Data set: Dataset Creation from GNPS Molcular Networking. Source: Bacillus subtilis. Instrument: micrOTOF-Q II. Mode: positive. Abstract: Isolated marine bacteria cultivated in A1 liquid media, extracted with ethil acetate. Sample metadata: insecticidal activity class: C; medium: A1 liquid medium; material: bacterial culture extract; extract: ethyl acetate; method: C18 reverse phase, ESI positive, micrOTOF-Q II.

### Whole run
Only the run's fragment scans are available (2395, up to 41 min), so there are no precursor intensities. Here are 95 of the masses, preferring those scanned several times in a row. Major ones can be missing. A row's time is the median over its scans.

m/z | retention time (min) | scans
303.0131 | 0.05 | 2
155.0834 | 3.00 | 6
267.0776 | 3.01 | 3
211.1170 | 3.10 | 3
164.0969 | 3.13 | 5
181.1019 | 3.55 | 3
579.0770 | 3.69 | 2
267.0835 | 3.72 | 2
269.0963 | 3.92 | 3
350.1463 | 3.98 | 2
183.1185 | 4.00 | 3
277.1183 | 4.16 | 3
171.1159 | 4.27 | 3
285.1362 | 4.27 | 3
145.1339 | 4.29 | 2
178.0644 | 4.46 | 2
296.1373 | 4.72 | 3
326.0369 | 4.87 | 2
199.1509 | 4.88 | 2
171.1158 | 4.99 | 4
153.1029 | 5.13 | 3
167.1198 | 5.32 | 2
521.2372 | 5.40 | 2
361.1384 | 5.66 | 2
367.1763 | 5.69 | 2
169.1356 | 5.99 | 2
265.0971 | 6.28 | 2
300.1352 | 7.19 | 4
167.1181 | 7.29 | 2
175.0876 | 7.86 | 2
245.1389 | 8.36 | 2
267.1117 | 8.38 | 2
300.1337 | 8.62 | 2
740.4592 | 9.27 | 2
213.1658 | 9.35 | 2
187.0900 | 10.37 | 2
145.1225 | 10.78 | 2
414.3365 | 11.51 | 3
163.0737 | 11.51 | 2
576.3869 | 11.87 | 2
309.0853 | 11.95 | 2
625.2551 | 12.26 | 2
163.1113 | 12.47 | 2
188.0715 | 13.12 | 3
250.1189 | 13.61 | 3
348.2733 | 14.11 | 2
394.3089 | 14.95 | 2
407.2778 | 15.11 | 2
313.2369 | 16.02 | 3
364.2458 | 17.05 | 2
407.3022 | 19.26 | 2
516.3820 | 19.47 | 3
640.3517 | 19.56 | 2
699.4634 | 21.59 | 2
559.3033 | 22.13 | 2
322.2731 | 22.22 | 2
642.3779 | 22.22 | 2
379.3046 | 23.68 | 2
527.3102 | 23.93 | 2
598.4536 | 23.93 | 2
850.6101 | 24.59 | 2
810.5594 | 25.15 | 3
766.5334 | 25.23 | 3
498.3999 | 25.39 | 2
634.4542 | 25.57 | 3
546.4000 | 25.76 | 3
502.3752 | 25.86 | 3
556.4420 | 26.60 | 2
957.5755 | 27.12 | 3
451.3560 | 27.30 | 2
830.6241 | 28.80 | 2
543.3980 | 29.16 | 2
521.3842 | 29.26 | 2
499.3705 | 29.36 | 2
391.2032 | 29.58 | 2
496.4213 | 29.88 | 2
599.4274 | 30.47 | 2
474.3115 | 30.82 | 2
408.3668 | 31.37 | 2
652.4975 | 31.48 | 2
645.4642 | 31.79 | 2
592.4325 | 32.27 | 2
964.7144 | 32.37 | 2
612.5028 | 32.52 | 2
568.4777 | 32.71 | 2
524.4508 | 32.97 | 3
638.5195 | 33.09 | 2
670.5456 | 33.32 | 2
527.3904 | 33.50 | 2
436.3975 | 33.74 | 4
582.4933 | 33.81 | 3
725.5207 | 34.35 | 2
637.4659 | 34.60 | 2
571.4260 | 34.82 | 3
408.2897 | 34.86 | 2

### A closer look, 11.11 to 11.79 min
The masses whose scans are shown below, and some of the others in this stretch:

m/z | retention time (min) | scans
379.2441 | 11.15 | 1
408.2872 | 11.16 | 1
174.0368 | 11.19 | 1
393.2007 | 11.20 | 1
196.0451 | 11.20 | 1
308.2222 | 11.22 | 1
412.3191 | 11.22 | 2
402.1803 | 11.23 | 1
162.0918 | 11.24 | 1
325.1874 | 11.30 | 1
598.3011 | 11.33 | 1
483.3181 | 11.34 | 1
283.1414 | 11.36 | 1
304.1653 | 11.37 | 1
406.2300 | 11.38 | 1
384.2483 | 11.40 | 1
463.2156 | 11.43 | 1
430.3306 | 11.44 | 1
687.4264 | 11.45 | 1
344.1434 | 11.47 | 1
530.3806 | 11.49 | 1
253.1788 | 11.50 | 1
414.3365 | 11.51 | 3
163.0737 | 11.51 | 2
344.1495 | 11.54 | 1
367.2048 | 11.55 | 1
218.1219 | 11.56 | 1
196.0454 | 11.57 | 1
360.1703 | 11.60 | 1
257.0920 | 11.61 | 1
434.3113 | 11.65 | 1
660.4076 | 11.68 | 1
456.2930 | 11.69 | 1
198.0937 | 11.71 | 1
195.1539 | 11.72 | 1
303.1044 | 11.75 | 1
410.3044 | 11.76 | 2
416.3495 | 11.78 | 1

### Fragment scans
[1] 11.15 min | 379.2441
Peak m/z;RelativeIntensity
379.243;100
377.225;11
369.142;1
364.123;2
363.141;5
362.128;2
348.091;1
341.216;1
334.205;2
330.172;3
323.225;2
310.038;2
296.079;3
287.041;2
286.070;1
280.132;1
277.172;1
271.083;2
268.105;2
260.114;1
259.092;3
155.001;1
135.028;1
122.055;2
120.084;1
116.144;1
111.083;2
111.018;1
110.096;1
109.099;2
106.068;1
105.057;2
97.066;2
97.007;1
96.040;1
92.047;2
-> Fragments with one fitting formula: 116.144 C7H18N+.

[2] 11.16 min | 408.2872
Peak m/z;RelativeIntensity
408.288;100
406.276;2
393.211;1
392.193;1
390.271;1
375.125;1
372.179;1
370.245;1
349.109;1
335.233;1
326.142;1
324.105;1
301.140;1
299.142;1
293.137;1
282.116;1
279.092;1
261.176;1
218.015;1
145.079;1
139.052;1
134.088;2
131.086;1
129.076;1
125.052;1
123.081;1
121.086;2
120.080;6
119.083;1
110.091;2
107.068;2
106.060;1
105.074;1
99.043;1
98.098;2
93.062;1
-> Fragments with one fitting formula: 123.081 C8H11O+, 107.068 C4H11O3+, 98.098 C6H12N+.

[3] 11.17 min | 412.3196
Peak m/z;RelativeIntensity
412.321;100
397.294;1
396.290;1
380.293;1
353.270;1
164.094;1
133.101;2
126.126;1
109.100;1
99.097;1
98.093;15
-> The ion is C27H42NO2+.

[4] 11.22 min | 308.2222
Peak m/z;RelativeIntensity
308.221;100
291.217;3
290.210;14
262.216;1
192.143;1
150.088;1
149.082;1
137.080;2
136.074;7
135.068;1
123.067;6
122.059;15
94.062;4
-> Ion C18H30NO3+, likely [M+H]+ of C18H29NO3; structure open. Estimated probability 0.97.
Assigned peaks: 122.059 = C7H8NO+ | 136.074 = C8H10NO+ | 262.216 = C17H28NO+ (CH2O2 lost) | 290.210 = C18H28NO2+ (H2O lost) | 308.221 = precursor
Possible structures for C18H29NO3 [M+H]+ (probability): 1-hydroxy-12-(5-hydroxy-6-methylpyridin-2-yl)dodecan-6-one, Cc1nc(CCCCCCC(=O)CCCCCO)ccc1O (18%) | Cc1ccc(O)c(CCCCCCCCCCCC(=O)O)n1 (in silico) (4%) | other (78%)

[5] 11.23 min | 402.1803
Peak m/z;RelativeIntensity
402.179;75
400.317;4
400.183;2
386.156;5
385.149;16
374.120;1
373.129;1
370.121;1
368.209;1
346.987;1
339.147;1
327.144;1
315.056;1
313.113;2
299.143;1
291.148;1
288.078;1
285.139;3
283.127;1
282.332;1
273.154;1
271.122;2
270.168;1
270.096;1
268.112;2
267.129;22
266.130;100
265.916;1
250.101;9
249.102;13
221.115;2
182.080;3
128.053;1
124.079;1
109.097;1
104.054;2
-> Tentative composition C24H24N3O3+. Estimated probability 0.59.
Assigned peaks: 249.102 = C16H13N2O+ | 266.130 = C16H16N3O+ | 402.179 = precursor

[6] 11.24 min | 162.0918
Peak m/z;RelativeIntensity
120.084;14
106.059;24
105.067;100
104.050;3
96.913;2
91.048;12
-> Tentative composition C10H12NO+. Some main peaks are unassigned, so the spectrum may be mixed.

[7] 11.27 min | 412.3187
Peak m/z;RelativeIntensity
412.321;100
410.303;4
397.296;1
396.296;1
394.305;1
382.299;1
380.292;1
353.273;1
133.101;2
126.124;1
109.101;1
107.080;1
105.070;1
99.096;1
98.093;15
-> The ion is C27H42NO2+.

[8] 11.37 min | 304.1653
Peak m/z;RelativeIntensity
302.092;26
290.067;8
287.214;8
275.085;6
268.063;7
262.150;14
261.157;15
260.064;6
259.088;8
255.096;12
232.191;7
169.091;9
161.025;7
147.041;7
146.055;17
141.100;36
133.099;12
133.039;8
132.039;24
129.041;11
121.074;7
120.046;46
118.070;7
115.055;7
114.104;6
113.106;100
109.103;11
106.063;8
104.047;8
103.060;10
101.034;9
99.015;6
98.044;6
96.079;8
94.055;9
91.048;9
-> Losses from the precursor: HNCO to 261.157. Fragments with one fitting formula: 113.106 C6H13N2+.

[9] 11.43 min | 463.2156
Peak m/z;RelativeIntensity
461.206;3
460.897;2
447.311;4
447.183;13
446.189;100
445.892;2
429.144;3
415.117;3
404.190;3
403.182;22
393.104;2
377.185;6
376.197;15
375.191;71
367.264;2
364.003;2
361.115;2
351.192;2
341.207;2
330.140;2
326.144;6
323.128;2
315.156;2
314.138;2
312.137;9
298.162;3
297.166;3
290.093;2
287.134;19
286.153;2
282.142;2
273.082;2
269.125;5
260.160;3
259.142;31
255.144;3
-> Candidate ion formulas, none certain: C22H31N4O7+, score 0.19. Losses from the precursor: NH3 to 446.189.

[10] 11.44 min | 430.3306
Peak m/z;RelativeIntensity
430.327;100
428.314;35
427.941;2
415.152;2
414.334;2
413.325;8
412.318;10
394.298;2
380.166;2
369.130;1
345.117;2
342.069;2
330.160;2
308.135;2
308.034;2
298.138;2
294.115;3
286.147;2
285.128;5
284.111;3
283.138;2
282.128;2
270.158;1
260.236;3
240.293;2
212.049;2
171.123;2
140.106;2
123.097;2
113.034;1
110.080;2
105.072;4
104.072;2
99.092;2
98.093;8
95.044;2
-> Candidate ion formulas, none certain: C22H44N3O5+, score 0.09. Losses from the precursor: H2O to 412.318.

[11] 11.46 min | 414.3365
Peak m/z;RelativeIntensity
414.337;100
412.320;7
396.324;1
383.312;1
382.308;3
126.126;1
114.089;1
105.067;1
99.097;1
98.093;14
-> Ion C27H44NO2+, likely [M+H]+ of C27H43NO2; structure open.

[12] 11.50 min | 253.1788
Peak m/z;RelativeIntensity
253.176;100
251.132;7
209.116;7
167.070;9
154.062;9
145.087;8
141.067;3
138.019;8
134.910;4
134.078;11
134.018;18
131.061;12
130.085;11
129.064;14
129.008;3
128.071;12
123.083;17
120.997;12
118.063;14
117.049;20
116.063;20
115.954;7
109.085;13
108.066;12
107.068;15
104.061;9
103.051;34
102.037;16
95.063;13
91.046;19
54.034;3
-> Fragments with one fitting formula: 107.068 C4H11O3+.

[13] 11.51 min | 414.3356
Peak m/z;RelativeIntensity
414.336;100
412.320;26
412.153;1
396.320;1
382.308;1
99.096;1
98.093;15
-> The ion is C27H44NO2+.

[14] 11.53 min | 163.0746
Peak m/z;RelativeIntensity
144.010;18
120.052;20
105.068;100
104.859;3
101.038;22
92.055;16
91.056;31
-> Ion C10H11O2+, likely [M+H]+ of C10H10O2; structure open. Estimated probability 0.74.
Assigned peaks: 101.038 = C8H5+ (C2H6O2 lost) | 105.068 = C8H9+ (C2H2O2 lost)
Possible structures for C10H10O2 [M+H]+ (probability): Isosafrole, CC=Cc1ccc2c(c1)OCO2 (22%) | Safrole, C=CCc1ccc2c(c1)OCO2 (5%) | other (73%)

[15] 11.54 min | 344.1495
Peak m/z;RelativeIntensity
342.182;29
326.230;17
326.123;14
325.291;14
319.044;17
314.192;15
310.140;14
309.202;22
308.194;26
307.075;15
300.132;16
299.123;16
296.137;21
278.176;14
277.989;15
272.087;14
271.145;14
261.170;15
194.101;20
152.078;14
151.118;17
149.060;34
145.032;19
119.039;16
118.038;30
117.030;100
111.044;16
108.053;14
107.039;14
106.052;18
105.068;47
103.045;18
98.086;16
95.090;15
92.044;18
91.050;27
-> Unknown.

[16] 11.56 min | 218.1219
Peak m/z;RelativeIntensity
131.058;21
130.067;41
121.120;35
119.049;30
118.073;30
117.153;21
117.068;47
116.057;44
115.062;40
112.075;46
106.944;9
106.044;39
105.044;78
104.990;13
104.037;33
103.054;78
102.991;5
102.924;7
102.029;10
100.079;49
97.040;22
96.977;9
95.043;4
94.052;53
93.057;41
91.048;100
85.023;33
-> No confident match or formula.

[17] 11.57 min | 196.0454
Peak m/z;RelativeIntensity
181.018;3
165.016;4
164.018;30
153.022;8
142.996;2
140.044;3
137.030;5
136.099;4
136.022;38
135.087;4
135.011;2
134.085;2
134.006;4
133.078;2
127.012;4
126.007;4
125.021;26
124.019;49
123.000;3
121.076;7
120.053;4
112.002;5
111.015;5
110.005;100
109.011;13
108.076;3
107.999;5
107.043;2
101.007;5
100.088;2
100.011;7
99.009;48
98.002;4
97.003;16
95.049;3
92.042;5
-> Losses from the precursor: CH4O to 164.018, C2H4O2 to 136.022.

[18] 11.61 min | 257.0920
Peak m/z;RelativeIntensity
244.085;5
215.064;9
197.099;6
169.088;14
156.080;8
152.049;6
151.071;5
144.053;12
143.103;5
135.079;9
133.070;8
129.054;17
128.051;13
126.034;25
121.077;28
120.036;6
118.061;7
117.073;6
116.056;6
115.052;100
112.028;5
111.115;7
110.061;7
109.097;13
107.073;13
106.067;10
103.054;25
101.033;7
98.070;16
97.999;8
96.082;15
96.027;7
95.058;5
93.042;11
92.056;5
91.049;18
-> Tentative composition C14H13N2O3+. Estimated probability 0.59.
Assigned peaks: 91.049 = C2H7N2O2+ | 101.033 = C3H5N2O2+ | 103.054 = C8H7+ | 110.061 = C6H8NO+ | 115.052 = C9H7+ | 121.077 = C7H9N2+ | 129.054 = C6H9O3+ | 152.049 = C11H6N+ | 156.080 = C11H10N+

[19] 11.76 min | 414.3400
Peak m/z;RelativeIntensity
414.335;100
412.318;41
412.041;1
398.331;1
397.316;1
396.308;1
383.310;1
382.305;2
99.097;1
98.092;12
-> The ion is C27H44NO2+.

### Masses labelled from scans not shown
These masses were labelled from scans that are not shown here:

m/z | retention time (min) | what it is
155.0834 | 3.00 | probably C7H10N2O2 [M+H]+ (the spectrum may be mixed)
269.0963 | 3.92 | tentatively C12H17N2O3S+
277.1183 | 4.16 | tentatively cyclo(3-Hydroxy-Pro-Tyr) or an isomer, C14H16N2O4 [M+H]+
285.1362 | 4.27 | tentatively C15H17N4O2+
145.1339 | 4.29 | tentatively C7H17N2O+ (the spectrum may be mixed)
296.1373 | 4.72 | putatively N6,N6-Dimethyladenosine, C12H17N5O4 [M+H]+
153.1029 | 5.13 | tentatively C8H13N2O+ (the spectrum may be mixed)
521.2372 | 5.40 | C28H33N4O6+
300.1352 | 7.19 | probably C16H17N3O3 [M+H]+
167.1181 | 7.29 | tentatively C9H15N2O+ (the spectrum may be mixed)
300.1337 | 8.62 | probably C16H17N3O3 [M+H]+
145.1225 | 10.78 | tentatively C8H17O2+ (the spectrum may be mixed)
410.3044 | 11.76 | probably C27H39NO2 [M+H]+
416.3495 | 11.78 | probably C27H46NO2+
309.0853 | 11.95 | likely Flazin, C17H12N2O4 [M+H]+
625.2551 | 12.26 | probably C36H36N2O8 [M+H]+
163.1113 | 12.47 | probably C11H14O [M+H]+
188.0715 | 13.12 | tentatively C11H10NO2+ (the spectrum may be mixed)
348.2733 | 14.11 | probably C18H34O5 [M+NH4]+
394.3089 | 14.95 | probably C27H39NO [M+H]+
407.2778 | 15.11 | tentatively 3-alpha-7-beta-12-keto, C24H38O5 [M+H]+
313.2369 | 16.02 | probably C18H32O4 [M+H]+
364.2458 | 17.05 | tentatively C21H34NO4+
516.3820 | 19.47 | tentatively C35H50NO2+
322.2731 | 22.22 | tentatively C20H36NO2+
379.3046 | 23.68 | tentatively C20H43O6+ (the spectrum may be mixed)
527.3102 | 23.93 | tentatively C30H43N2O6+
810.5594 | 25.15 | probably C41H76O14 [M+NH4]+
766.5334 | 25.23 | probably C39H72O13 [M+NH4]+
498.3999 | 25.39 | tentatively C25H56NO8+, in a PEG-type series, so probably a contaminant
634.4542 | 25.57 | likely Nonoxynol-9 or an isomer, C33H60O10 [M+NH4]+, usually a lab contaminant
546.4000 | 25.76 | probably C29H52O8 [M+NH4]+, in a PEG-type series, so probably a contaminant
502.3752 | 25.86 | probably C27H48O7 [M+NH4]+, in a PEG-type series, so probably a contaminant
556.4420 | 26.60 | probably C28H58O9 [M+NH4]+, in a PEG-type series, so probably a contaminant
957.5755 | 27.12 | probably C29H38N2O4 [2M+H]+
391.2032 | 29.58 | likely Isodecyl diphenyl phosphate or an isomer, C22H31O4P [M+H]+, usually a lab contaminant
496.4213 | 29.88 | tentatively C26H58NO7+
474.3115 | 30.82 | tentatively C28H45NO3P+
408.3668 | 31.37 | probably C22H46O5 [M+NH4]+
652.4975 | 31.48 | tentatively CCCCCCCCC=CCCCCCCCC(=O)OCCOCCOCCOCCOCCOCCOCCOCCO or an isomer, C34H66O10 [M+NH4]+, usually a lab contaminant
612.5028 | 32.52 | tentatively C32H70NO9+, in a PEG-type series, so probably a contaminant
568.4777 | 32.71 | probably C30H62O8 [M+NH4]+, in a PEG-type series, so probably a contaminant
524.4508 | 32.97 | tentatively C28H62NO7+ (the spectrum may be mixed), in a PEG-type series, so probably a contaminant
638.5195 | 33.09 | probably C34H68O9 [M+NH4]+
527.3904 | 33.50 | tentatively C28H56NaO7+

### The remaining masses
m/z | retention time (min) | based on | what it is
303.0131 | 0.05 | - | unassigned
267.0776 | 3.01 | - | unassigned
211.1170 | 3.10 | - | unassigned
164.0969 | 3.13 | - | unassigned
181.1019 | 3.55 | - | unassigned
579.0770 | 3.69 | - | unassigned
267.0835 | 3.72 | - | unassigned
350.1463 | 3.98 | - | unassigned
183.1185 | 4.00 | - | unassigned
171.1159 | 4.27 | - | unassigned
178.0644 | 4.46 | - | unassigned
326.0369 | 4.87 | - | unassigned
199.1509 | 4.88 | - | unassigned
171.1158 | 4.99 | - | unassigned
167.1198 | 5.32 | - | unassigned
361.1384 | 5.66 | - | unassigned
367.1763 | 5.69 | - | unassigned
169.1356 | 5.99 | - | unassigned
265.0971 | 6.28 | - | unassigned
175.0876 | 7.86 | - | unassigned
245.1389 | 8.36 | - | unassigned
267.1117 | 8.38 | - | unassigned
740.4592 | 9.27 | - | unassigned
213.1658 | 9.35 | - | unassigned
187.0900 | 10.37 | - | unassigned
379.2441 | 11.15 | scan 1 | unassigned
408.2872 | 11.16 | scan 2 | unassigned
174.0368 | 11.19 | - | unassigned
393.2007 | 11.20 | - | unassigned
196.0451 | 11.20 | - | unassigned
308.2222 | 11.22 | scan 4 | probably C18H29NO3 [M+H]+
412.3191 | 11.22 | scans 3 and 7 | probably C27H42NO2+
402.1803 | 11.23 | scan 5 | tentatively C24H24N3O3+
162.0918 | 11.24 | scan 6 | tentatively C10H12NO+ (the spectrum may be mixed)
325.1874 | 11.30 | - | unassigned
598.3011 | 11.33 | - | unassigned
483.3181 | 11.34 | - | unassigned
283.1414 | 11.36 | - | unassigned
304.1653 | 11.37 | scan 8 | unassigned
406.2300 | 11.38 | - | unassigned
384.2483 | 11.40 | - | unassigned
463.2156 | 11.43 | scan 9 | unassigned
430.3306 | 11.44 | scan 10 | unassigned
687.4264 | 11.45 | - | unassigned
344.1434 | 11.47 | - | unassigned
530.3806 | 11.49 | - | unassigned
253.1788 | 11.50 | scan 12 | unassigned
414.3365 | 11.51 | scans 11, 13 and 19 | probably C27H43NO2 [M+H]+
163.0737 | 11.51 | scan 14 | probably C10H10O2 [M+H]+
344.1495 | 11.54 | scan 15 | unassigned
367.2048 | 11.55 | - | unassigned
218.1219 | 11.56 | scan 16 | unassigned
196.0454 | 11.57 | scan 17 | unassigned
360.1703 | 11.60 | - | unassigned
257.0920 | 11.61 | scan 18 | tentatively C14H13N2O3+
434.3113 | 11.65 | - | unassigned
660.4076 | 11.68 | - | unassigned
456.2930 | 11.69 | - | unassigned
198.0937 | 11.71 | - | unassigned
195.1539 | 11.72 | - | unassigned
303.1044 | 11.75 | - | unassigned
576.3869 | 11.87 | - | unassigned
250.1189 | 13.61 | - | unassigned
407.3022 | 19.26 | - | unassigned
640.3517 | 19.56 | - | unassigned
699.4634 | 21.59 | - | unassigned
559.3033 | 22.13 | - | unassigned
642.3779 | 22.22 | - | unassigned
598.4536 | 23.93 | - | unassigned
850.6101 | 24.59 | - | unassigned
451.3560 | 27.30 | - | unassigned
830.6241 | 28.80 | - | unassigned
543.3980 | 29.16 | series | probably an ethoxylated polymer, one of a series with steps of C2H4O
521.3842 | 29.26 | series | probably an ethoxylated polymer, one of a series with steps of C2H4O
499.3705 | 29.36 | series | probably an ethoxylated polymer, one of a series with steps of C2H4O
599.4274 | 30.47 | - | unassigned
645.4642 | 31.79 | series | probably an ethoxylated polymer, one of a series with steps of C2H4O
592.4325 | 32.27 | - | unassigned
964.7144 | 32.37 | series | probably an ethoxylated polymer, one of a series with steps of C2H4O
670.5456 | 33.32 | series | probably an ethoxylated polymer, one of a series with steps of C2H4O
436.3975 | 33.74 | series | probably an ethoxylated polymer, one of a series with steps of C2H4O
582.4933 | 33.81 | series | probably an ethoxylated polymer, one of a series with steps of C2H4O
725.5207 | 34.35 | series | probably an ethoxylated polymer, one of a series with steps of C2H4O
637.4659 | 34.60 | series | probably an ethoxylated polymer, one of a series with steps of C2H4O
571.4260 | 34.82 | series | probably an ethoxylated polymer, one of a series with steps of C2H4O
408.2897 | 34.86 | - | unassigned